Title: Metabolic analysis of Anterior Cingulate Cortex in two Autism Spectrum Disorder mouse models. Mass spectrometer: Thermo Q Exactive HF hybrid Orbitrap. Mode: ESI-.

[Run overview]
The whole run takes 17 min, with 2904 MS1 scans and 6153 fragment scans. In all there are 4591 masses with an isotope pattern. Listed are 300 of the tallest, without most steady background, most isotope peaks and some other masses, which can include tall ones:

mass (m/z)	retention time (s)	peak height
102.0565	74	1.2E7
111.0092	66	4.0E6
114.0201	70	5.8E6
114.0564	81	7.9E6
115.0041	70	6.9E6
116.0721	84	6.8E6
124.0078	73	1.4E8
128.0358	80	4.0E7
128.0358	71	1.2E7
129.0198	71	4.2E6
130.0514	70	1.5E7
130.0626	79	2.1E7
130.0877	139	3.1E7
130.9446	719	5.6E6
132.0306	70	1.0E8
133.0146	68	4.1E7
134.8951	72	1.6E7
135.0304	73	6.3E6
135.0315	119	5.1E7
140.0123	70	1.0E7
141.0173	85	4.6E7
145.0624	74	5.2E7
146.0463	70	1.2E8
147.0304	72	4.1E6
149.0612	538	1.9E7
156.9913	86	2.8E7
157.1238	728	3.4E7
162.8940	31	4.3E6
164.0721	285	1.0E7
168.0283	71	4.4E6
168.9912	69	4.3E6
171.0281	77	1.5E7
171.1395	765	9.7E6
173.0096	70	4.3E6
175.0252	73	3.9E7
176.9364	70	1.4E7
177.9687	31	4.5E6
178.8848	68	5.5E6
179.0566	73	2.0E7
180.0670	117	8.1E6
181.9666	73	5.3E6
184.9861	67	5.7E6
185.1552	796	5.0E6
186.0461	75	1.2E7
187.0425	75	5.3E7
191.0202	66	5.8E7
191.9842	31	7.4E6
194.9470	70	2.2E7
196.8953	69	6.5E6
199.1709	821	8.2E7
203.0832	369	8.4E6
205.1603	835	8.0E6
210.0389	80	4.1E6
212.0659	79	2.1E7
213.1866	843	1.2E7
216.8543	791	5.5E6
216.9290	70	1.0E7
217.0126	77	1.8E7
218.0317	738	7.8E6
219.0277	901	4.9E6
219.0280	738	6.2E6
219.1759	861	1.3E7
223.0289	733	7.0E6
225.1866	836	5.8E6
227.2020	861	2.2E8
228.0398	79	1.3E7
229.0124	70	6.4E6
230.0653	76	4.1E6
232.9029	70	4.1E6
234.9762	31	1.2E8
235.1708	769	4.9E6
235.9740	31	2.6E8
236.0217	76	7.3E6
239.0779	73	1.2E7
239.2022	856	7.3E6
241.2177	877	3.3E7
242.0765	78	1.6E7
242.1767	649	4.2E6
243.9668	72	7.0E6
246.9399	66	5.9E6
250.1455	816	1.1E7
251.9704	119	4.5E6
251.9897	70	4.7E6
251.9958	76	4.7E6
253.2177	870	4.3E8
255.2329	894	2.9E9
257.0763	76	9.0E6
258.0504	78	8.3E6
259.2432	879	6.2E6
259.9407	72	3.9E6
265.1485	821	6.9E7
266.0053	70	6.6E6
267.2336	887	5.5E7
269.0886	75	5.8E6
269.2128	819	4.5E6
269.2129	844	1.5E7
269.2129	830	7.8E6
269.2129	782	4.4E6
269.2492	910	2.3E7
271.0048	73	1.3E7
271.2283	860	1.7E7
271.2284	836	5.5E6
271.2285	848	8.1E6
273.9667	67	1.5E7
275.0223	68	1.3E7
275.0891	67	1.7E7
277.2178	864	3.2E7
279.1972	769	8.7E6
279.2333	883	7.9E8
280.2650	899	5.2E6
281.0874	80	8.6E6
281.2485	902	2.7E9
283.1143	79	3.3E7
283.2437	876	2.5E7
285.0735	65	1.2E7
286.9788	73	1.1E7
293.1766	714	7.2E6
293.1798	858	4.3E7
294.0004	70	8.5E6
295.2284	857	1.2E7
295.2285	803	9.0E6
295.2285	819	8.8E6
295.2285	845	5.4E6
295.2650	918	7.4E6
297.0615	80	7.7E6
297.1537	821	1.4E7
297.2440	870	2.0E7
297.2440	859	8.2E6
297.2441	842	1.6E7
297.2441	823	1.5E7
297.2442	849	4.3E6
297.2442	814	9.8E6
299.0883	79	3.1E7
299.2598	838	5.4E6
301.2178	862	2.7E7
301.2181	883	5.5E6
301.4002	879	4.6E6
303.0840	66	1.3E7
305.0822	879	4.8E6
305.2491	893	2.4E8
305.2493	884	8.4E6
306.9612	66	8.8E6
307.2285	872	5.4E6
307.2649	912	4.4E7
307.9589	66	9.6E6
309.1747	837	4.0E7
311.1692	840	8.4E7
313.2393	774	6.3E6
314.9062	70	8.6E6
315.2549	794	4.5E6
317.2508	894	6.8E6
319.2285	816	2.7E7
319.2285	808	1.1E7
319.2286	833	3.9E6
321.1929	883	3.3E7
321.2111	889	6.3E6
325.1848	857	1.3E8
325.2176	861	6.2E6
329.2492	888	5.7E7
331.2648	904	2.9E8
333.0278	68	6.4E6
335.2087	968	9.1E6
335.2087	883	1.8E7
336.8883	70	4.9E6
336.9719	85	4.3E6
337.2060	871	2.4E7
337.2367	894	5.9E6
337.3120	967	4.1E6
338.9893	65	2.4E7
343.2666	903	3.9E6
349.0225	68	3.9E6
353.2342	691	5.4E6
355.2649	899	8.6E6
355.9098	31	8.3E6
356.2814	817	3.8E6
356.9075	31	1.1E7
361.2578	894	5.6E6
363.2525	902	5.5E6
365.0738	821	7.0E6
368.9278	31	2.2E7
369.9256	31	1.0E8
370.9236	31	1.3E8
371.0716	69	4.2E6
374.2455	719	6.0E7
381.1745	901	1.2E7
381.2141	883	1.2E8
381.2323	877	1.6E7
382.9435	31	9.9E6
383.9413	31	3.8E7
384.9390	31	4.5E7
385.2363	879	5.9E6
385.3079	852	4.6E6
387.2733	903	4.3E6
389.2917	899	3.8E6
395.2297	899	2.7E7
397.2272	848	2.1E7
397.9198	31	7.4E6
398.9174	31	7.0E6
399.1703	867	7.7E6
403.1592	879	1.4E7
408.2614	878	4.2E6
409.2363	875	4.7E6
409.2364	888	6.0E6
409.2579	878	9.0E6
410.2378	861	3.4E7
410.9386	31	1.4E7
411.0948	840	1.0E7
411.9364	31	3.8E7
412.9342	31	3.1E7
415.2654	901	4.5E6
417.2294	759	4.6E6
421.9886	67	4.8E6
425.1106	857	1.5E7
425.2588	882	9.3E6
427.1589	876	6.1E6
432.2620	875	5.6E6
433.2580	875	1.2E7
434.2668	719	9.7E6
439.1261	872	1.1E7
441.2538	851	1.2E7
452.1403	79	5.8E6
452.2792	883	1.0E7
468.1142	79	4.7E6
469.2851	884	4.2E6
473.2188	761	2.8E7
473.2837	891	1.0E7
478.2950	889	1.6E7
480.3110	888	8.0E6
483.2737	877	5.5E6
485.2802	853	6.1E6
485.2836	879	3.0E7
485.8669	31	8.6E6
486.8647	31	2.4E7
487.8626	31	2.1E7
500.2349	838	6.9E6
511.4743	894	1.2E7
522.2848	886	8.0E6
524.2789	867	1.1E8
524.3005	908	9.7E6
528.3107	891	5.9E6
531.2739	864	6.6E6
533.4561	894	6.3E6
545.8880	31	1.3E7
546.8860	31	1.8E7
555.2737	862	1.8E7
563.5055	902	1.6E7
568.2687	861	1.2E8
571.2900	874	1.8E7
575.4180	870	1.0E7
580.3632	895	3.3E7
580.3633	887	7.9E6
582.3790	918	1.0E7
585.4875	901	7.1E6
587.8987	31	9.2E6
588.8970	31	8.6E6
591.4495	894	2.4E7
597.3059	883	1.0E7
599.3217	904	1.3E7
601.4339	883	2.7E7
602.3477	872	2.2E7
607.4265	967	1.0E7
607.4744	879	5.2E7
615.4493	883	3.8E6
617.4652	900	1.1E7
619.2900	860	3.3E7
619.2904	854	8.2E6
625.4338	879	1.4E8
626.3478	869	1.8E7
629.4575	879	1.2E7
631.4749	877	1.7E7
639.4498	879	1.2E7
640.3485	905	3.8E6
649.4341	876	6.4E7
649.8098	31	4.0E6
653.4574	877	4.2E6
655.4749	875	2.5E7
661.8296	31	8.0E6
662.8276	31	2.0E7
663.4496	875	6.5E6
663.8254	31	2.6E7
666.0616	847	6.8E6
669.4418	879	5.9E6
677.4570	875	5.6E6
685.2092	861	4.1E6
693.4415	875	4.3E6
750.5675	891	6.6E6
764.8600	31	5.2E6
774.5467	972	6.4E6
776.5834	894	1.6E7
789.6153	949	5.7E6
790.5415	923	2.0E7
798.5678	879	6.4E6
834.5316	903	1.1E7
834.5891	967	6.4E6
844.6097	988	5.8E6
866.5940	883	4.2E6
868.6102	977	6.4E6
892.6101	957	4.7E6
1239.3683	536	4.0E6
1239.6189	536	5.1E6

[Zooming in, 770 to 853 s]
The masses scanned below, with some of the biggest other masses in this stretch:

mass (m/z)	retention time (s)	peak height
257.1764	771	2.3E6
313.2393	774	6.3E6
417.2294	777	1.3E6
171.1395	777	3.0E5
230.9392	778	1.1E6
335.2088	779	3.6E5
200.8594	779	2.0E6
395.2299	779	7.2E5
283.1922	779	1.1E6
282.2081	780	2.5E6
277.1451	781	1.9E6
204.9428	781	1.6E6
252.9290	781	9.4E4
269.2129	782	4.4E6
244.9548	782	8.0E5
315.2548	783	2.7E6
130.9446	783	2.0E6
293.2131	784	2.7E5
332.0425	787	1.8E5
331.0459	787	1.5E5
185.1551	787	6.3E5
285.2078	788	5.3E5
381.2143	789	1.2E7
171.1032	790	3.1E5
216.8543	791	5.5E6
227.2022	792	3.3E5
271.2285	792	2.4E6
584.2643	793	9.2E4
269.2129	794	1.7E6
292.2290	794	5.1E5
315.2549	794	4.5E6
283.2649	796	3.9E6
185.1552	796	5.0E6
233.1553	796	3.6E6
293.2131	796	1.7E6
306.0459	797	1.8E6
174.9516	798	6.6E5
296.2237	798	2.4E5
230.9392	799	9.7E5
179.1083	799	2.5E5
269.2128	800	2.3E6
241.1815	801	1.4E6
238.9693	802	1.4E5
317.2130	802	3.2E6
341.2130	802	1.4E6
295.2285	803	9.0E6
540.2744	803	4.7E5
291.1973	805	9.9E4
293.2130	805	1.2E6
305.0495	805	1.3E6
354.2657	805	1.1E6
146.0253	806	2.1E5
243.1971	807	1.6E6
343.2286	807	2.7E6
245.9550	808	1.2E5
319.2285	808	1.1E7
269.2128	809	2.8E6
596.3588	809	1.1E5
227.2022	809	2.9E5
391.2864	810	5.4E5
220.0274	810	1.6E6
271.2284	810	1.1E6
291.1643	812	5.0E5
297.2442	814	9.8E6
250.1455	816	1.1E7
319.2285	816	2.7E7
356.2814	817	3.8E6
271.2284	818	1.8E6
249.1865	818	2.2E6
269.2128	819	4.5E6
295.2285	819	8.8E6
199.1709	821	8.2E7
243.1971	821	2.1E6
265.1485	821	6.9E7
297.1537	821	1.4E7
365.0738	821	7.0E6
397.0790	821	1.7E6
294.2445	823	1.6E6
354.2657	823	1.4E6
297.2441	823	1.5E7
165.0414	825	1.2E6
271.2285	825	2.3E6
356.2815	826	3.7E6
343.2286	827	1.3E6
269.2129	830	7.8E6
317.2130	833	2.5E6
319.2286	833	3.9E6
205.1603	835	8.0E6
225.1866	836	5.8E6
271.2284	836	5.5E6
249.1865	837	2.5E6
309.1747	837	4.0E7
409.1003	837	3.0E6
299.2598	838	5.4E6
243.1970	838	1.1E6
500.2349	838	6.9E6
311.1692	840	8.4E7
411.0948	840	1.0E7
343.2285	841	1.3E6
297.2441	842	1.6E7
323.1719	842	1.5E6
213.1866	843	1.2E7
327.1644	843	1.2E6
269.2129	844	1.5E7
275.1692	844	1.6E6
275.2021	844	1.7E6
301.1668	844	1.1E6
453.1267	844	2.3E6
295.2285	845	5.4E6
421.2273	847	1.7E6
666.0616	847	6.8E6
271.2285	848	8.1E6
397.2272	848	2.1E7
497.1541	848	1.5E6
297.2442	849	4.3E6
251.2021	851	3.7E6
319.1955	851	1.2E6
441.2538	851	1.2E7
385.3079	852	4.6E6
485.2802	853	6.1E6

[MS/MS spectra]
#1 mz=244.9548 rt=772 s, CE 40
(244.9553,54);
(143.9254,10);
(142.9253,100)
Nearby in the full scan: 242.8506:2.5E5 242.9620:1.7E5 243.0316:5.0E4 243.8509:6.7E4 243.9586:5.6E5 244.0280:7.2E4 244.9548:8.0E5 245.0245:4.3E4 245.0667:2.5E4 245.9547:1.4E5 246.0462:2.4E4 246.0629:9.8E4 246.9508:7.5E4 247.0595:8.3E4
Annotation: Best formula C5H6BrF3N2O as [M-H]-; not identified further.
Peak formulas, by exact mass: 142.9253 C3BrN2- | 244.9553 precursor

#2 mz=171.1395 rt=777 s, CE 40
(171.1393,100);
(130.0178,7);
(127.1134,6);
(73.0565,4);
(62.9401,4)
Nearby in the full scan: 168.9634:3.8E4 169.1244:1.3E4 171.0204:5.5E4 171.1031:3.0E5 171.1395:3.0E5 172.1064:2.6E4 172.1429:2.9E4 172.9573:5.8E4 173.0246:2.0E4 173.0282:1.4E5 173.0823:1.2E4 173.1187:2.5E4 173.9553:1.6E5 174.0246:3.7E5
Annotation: Ion formula C10H19O2-; adduct and structure open. The spectrum may be mixed.

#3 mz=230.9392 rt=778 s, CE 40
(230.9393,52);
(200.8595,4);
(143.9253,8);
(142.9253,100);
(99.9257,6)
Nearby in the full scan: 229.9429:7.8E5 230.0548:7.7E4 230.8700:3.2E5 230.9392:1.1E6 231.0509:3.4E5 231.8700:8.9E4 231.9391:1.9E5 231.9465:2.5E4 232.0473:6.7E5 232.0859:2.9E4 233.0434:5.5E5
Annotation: Reads as inorganic or metal-containing ion. Confidence 0.80.

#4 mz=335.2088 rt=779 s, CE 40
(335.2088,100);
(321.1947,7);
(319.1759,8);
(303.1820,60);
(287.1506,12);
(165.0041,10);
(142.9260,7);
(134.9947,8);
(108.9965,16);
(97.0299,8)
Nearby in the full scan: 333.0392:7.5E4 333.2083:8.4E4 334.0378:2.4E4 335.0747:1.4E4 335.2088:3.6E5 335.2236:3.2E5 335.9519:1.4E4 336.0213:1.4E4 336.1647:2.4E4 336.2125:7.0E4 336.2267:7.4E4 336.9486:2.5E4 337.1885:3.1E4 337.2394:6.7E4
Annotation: Ion formula probably C16H31O7-. This ion alone may not settle the call. Confidence 0.62.
Peak formulas, by exact mass: 97.0299 C5H5O2- | 134.9947 C3H3O6- | 165.0041 C4H5O7- | 287.1506 C14H23O6- | 303.1820 C15H27O6- loss of CH4O | 335.2088 precursor

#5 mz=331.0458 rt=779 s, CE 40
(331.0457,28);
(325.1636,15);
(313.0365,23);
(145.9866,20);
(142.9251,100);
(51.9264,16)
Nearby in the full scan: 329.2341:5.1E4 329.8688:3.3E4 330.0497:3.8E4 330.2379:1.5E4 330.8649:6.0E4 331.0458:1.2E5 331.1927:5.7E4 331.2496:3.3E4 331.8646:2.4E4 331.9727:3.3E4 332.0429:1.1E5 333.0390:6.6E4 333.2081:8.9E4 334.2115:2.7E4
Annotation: Reads as inorganic or metal-containing ion. Confidence 0.65. The spectrum may be mixed.

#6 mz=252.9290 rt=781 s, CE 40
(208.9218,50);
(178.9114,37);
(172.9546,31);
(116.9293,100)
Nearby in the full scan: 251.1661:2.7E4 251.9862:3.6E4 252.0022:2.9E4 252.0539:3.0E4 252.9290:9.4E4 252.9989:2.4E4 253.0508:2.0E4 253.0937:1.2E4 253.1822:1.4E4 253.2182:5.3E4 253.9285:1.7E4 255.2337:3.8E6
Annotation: Reads as inorganic or metal-containing ion. Confidence 0.80. The spectrum may be mixed.

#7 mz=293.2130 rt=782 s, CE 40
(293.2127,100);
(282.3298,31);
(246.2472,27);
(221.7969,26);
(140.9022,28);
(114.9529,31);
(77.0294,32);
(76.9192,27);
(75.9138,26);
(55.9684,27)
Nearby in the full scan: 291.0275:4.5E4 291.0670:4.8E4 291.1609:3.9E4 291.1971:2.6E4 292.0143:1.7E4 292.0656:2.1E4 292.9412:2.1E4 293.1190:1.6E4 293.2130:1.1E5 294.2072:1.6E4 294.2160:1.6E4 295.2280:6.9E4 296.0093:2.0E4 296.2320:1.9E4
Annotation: Ion formula probably C18H29O3-. Much of the strong signal is not assigned to this ion.

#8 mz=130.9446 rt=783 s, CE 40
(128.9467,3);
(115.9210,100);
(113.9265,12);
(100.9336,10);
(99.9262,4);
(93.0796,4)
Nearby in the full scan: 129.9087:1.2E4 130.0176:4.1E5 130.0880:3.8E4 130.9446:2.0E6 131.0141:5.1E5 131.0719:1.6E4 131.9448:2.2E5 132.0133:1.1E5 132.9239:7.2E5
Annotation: Reads as inorganic or metal-containing ion. Confidence 0.80.

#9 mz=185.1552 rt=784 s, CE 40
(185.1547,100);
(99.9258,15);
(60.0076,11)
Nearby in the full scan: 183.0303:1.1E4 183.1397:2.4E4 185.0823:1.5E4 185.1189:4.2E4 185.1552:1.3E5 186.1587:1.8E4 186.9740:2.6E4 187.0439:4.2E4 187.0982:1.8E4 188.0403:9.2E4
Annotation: Ion formula probably C11H21O2-. A better scan would help confirm this.

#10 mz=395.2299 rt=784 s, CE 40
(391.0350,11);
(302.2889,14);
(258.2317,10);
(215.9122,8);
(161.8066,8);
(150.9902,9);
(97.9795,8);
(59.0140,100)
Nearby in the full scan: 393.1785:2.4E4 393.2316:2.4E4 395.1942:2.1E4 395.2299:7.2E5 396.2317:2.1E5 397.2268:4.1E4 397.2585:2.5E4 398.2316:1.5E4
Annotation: Ion formula probably C18H35O9-. A better scan would help confirm this. Confidence 0.72.
Peak formulas, by exact mass: 59.0140 C2H3O2-

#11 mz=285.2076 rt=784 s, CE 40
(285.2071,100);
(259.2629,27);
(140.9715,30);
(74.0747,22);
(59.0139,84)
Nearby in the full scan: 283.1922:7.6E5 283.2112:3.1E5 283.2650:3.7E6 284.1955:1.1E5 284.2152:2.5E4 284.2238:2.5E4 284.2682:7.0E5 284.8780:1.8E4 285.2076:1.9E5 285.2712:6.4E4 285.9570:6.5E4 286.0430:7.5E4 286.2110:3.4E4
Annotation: Ion formula C16H29O4-; adduct and structure open. Confidence 0.91.
Peak formulas, by exact mass: 59.0139 C2H3O2- | 285.2071 precursor

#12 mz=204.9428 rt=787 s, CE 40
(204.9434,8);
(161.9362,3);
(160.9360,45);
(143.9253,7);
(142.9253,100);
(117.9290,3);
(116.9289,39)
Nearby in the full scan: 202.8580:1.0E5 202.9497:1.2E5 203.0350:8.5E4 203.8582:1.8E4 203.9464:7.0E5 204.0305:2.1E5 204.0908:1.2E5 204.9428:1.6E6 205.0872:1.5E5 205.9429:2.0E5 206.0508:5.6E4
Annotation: Reads as inorganic or metal-containing ion. Confidence 0.80.

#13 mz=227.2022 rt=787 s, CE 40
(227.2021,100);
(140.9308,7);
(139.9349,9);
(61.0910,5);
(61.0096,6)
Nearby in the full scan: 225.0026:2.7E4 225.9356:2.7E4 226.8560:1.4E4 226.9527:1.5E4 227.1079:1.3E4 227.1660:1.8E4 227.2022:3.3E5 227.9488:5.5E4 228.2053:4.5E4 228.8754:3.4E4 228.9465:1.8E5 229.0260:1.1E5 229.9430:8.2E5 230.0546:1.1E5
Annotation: Ion formula C14H27O2-; adduct and structure open.

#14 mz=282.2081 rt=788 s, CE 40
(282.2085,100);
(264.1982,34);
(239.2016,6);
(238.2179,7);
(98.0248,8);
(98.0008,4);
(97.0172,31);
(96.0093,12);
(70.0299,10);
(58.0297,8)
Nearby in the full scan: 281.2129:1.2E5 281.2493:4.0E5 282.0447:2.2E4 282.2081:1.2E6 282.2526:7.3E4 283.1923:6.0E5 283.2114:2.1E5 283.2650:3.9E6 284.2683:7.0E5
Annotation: A weak lead: FA 16:2;O2 amide, C16H29NO3, [M-H]-. Confidence 0.61.
Peak formulas, by exact mass: 58.0297 C2H4NO- | 70.0299 C3H4NO- | 96.0093 C4H2NO2- | 97.0172 C4H3NO2-• | 98.0008 C4H2O3-• | 98.0248 C4H4NO2- | 238.2179 C15H28NO- loss of CO2 | 239.2016 C15H27O2- loss of HNCO | 264.1982 C16H26NO2- loss of H2O | 282.2085 precursor

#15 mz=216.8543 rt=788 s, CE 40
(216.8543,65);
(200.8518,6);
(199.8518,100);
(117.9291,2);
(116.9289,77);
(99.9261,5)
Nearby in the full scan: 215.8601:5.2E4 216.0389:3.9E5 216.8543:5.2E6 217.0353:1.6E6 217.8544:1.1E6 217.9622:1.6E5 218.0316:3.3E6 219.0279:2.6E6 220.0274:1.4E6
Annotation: Reads as inorganic or metal-containing ion. Confidence 0.80.

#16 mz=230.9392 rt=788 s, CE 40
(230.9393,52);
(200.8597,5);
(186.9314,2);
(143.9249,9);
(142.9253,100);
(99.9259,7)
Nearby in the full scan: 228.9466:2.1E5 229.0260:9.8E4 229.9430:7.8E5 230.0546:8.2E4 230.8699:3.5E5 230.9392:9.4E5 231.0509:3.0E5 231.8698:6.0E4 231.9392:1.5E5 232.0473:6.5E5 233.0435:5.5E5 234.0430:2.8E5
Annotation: Reads as inorganic or metal-containing ion. Confidence 0.80.

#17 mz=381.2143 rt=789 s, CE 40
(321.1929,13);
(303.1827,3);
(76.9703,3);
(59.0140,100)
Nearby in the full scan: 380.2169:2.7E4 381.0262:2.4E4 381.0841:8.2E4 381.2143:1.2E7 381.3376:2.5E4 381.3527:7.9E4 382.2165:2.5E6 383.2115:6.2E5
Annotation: Mass differences fit C2H4O2 to 321.1929. Tentative formulas, best first: C17H33O9-, score 0.83. Under C17H33O9-: fragments: 321.1929 C15H29O7-, 59.0140 C2H3O2-. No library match.

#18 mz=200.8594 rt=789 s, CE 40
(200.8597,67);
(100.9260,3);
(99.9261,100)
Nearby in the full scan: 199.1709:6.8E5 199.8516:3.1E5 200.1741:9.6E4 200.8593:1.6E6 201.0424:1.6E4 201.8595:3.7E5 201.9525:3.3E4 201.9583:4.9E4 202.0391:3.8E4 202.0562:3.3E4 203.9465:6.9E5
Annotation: Reads as inorganic or metal-containing ion. A better scan would help confirm this. Confidence 0.78.

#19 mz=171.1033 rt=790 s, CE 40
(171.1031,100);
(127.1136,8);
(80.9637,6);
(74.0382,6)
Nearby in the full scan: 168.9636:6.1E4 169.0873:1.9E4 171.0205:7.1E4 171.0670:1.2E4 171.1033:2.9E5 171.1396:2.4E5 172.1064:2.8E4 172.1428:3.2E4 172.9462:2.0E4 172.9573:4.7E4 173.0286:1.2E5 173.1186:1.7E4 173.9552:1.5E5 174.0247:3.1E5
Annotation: Ion formula C9H15O3-; adduct and structure open. Confidence 0.92.
Peak formulas, by exact mass: 127.1136 C8H15O- loss of CO2 | 171.1031 precursor

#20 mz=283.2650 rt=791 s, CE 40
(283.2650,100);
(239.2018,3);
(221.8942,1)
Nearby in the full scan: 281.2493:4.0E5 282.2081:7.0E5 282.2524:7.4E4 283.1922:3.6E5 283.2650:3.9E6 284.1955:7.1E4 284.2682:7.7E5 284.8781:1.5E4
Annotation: Ion formula C18H35O2-; adduct and structure open. A better scan would help confirm this. Confidence 0.96.
Peak formulas, by exact mass: 239.2018 C15H27O2- loss of C3H8 | 283.2650 precursor

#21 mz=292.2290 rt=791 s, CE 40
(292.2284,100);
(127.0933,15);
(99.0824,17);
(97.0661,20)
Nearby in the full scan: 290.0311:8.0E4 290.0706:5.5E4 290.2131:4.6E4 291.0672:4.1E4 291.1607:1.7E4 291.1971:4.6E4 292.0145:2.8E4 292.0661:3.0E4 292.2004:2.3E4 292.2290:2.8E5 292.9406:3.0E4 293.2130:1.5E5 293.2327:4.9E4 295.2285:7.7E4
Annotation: Ion formula C18H30NO2-; adduct and structure open. Confidence 0.95.
Peak formulas, by exact mass: 97.0661 C6H9O- | 99.0824 C6H11O- | 292.2284 precursor

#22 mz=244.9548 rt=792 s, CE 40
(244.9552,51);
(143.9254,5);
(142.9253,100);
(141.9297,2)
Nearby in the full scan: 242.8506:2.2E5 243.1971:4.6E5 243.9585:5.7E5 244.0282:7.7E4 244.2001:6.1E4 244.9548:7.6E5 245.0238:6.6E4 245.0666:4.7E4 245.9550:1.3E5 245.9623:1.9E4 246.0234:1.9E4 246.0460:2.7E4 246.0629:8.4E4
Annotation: Ion C5H5BrF3N2O-; neutral C5H6BrF3N2O, RDBE 2; structure open.
Peak formulas, by exact mass: 142.9253 C3BrN2- | 244.9552 precursor

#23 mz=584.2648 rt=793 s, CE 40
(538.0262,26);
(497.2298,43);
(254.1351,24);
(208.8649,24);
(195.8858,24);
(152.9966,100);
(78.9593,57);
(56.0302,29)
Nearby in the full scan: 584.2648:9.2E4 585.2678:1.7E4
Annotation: Tentative formulas, best first: C20H47N3O12PS-, score 0.16. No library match.

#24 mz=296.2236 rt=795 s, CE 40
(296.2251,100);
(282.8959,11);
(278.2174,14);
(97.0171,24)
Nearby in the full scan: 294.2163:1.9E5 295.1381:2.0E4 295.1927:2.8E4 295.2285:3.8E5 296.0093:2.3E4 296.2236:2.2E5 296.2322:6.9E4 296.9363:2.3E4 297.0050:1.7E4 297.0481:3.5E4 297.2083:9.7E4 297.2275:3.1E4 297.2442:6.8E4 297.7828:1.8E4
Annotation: Ion formula probably C17H30NO3-. A better scan would help confirm this.

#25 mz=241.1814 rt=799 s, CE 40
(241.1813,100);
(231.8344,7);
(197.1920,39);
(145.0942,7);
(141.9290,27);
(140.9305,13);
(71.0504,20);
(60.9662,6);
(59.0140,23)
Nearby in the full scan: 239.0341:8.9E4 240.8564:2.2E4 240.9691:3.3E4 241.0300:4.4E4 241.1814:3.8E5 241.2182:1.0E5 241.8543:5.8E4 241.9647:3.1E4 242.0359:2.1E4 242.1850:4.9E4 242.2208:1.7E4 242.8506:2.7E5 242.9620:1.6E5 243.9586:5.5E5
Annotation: Likely formula C14H26O3 ([M-H]-, ion C14H25O3-). Confidence 0.92.
Peak formulas, by exact mass: 59.0140 C2H3O2- | 71.0504 C4H7O- | 197.1920 C13H25O- loss of CO2 | 241.1813 precursor
Structure candidates for C14H26O3 [M-H]-, most likely first: 4-keto myristic acid, CCCCCCCCCCC(=O)CCC(=O)O (0.07) | 12-oxotetradecanoic acid, CCC(=O)CCCCCCCCCCC(=O)O (0.03) | other (0.90)

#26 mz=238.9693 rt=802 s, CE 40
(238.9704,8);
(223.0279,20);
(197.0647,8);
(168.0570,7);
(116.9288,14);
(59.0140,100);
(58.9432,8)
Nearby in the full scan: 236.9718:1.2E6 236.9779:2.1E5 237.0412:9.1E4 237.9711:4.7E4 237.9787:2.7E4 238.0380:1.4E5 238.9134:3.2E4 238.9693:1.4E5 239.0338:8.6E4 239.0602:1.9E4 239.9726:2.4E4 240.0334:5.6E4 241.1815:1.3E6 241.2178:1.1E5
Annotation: Tentative formulas, best first: C6H7O6S2-, score 0.19. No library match.

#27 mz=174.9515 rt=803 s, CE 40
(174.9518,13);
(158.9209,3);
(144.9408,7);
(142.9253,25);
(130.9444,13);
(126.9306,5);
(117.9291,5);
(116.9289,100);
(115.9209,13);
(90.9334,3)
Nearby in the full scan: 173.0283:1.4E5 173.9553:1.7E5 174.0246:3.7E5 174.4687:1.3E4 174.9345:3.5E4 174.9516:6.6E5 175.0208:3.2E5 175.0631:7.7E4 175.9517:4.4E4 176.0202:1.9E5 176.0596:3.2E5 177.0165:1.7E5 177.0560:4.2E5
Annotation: Reads as inorganic or metal-containing ion. Confidence 0.80.

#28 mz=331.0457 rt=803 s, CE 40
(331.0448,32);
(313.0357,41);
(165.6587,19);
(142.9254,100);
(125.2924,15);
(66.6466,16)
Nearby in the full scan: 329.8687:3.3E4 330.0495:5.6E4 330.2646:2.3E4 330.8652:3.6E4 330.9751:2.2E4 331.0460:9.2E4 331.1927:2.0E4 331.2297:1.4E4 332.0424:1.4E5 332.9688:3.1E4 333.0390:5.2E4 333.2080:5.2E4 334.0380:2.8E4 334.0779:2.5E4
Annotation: Reads as inorganic or metal-containing ion. A better scan would help confirm this. Confidence 0.78. The spectrum may be mixed.

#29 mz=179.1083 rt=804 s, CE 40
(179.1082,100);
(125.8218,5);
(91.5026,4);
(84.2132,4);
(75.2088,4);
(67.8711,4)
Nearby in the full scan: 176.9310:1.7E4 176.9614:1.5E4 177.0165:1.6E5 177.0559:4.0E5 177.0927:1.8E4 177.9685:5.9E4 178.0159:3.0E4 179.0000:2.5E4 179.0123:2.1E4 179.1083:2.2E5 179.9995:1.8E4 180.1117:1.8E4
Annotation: Ion formula probably C11H15O2-. A better scan would help confirm this.

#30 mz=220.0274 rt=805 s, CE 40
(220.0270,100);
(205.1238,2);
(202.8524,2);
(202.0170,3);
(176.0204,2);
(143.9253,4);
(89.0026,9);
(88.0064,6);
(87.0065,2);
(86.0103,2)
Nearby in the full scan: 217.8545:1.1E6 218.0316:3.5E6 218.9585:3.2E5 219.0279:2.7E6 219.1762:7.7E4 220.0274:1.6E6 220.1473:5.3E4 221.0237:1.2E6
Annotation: Mass differences fit H2O to 202.0170. Formula: undetermined. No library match.

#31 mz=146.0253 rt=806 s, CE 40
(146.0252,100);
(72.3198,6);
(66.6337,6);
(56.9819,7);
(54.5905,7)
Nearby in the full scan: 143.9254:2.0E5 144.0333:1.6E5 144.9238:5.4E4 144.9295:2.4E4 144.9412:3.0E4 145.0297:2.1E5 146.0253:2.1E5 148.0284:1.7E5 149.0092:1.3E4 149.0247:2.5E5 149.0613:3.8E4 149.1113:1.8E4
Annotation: Ion formula probably C8H4NO2-. A better scan would help confirm this.

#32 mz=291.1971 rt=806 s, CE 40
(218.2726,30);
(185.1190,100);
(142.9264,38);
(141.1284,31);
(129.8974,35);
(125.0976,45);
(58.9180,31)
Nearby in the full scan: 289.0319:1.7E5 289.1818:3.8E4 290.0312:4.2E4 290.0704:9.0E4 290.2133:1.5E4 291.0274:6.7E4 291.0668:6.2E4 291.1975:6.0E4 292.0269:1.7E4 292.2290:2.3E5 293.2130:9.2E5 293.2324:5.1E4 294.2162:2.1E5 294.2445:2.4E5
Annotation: Ion formula probably C18H27O3-. Confidence 0.71. The spectrum may be mixed.
Peak formulas, by exact mass: 125.0976 C8H13O- | 141.1284 C9H17O- | 185.1190 C10H17O3-

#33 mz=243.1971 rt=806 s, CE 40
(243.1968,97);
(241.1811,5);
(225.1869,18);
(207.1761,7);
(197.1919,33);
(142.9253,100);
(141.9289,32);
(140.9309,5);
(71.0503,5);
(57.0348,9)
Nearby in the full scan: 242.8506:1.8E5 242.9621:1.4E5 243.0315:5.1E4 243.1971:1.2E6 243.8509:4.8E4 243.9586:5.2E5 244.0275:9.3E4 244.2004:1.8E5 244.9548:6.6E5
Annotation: Ion formula C14H27O3-; adduct and structure open.

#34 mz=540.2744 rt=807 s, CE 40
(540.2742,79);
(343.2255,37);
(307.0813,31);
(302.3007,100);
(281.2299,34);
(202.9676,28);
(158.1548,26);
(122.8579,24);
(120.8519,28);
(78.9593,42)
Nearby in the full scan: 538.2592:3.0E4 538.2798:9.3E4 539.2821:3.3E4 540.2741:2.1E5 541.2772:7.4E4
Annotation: Ion formula probably C27H43NO8P-.

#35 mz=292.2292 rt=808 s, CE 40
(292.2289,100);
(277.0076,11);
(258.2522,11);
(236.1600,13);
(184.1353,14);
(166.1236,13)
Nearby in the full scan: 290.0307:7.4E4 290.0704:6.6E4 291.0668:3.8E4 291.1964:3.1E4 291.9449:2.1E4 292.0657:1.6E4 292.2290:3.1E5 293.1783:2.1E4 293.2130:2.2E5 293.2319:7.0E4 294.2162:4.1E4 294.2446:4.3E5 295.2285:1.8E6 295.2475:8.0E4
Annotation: Ion formula probably C18H30NO2-.

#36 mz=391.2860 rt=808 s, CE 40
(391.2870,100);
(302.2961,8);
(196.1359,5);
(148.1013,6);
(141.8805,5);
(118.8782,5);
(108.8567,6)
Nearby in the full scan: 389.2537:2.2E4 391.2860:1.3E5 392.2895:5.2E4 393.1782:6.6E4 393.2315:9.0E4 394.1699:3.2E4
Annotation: Ion formula probably C24H39O4-. A better scan would help confirm this.

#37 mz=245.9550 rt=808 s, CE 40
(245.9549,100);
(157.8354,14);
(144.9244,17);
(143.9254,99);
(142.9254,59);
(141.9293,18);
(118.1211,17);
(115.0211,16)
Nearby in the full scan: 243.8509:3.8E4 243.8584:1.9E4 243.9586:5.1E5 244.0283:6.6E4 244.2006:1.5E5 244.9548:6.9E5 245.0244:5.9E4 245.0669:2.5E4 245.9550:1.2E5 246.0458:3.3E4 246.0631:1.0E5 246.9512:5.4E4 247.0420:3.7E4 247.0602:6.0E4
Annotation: Reads as inorganic or metal-containing ion. Confidence 0.80. The spectrum may be mixed.

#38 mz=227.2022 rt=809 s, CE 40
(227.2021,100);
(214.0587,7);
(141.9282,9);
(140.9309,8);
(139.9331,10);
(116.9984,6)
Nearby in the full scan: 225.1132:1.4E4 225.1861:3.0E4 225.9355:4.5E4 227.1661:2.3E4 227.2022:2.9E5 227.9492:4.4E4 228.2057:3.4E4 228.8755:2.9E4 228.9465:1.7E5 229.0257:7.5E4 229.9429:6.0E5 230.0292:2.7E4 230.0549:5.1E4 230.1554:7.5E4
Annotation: Ion formula C14H27O2-; adduct and structure open.

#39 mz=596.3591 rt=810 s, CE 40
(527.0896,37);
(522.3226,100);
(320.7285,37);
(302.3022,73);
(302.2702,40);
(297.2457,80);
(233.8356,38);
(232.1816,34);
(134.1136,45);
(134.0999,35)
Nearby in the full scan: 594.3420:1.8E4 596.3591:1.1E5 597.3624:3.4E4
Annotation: Ion formula probably C28H55NO10P-. Much of the strong signal is not assigned to this ion.

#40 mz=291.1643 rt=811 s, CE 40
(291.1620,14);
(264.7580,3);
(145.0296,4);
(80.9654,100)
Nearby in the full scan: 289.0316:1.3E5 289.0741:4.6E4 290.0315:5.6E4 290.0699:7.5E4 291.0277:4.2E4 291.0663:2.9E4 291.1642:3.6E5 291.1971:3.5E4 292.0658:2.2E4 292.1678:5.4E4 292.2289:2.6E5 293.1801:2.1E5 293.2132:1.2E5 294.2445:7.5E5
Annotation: Ion formula probably C14H27O4S-. Confidence 0.86.
Peak formulas, by exact mass: 80.9654 HO3S- | 291.1620 precursor

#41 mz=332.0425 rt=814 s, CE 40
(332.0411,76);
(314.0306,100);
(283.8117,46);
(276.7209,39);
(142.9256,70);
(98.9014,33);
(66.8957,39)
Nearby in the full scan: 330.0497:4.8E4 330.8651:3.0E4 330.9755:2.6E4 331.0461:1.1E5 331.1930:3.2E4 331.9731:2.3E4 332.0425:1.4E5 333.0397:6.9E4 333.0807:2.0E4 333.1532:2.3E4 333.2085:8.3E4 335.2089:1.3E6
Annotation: Reads as inorganic or metal-containing ion. Confidence 0.65.

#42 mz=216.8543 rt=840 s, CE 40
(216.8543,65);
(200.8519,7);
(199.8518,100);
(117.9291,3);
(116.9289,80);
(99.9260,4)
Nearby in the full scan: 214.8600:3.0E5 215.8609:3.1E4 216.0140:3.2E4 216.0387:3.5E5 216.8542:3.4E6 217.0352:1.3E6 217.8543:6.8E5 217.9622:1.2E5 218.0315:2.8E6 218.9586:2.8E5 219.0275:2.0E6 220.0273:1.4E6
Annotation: Reads as inorganic or metal-containing ion. Confidence 0.80.

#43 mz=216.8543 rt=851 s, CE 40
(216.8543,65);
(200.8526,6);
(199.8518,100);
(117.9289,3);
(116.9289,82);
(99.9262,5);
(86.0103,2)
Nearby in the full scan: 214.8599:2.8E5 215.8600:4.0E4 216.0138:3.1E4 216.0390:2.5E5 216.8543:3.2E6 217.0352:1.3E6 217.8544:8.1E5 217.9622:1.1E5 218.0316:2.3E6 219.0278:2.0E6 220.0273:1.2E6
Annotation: Reads as inorganic or metal-containing ion. Confidence 0.80.

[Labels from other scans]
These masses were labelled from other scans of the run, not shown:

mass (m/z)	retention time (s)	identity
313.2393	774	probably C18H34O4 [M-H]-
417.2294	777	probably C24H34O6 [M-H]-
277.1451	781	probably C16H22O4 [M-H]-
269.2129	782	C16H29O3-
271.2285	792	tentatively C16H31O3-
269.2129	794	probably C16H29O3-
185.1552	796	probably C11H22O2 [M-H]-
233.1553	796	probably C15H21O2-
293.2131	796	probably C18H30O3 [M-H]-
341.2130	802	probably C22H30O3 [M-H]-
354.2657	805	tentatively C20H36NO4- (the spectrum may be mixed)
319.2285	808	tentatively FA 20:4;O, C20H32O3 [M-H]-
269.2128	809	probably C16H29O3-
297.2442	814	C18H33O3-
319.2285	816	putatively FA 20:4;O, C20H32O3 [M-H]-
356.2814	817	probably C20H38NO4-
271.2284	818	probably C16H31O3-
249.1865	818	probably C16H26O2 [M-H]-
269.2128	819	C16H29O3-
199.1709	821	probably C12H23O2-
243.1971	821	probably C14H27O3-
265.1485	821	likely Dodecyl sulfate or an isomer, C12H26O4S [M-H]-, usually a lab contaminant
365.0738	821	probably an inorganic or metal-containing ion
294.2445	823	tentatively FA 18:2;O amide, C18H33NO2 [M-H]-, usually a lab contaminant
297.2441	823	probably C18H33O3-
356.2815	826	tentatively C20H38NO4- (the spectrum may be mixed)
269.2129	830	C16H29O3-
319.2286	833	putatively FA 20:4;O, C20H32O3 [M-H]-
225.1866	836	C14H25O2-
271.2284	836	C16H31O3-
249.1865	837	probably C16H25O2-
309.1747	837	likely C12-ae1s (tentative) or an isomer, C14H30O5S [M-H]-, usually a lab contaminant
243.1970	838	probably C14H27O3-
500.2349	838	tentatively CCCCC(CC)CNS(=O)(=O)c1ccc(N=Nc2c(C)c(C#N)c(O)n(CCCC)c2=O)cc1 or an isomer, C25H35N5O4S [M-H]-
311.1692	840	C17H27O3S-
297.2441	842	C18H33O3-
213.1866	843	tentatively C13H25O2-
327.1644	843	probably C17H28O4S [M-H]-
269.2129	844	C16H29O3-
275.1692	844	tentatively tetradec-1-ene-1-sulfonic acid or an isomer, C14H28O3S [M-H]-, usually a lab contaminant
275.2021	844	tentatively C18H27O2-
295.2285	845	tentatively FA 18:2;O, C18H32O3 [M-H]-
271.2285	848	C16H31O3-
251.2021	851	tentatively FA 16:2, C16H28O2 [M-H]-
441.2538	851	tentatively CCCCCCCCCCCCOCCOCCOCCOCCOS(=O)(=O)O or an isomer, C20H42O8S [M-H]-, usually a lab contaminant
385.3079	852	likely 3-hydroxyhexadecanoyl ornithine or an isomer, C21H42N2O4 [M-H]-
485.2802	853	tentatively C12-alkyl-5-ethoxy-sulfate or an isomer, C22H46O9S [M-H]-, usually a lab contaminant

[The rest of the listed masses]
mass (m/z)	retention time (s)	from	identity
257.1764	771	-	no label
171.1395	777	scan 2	probably C10H19O2- (the spectrum may be mixed)
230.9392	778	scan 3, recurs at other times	probably an inorganic or metal-containing ion (perhaps background, or a peak's tail)
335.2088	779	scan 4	tentatively C16H31O7-
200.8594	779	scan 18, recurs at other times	probably an inorganic or metal-containing ion (perhaps background, or a peak's tail)
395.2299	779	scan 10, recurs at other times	tentatively C18H35O9- (perhaps background, or a peak's tail)
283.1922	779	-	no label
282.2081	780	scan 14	tentatively FA 16:2;O2 amide, C16H29NO3 [M-H]-
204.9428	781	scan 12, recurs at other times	probably an inorganic or metal-containing ion (perhaps background, or a peak's tail)
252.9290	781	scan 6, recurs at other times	probably an inorganic or metal-containing ion (perhaps background, or a peak's tail)
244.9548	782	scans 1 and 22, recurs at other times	probably C5H6BrF3N2O [M-H]- (perhaps background, or a peak's tail)
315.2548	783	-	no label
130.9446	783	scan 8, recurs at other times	probably an inorganic or metal-containing ion (perhaps background, or a peak's tail)
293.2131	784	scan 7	tentatively C18H29O3- (the spectrum may be mixed)
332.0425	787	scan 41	probably an inorganic or metal-containing ion
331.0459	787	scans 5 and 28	probably an inorganic or metal-containing ion
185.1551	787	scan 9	tentatively C11H21O2-
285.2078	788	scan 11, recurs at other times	C16H29O4- (perhaps background, or a peak's tail)
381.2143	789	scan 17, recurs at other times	no label (perhaps background, or a peak's tail)
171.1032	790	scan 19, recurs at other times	C9H15O3- (perhaps background, or a peak's tail)
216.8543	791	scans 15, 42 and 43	probably an inorganic or metal-containing ion
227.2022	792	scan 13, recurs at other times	probably C14H27O2- (perhaps background, or a peak's tail)
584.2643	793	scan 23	no label
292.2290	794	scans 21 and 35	C18H30NO2-
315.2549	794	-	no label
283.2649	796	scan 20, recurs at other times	probably C18H35O2- (perhaps background, or a peak's tail)
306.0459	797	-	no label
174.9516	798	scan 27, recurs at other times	probably an inorganic or metal-containing ion (perhaps background, or a peak's tail)
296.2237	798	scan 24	tentatively C17H30NO3-
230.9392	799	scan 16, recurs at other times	probably an inorganic or metal-containing ion (perhaps background, or a peak's tail)
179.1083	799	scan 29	tentatively C11H15O2-
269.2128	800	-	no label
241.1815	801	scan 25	probably C14H26O3 [M-H]-
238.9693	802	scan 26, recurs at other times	no label (perhaps background, or a peak's tail)
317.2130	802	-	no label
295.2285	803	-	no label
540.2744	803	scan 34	tentatively C27H43NO8P-
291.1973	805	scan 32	tentatively C18H27O3- (the spectrum may be mixed)
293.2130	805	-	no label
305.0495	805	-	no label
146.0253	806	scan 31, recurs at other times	tentatively C8H4NO2- (perhaps background, or a peak's tail)
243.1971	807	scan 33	probably C14H27O3-
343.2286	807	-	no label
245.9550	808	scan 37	probably an inorganic or metal-containing ion
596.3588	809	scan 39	tentatively C28H55NO10P- (the spectrum may be mixed)
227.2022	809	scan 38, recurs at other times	probably C14H27O2- (perhaps background, or a peak's tail)
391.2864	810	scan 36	tentatively C24H39O4-
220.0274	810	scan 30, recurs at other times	no label (perhaps background, or a peak's tail)
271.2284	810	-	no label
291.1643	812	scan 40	tentatively C14H27O4S-
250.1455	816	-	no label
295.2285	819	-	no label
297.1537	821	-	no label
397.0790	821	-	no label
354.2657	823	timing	probably [M+CH3COO]- of the molecule that gives 294.2445 (tentatively FA 18:2;O amide), usually a lab contaminant
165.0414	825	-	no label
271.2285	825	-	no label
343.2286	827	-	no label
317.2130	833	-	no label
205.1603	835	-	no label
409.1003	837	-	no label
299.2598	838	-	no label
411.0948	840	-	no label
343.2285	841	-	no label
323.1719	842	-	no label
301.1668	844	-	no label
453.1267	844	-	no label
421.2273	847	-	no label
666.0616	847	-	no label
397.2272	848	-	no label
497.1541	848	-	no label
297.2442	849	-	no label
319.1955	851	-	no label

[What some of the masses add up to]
- At 823 s, 2 masses probably come from one molecule, tentatively FA 18:2;O amide (C18H33NO2), usually a lab contaminant: 294.2445 [M-H]- and 354.2657 [M+CH3COO]-.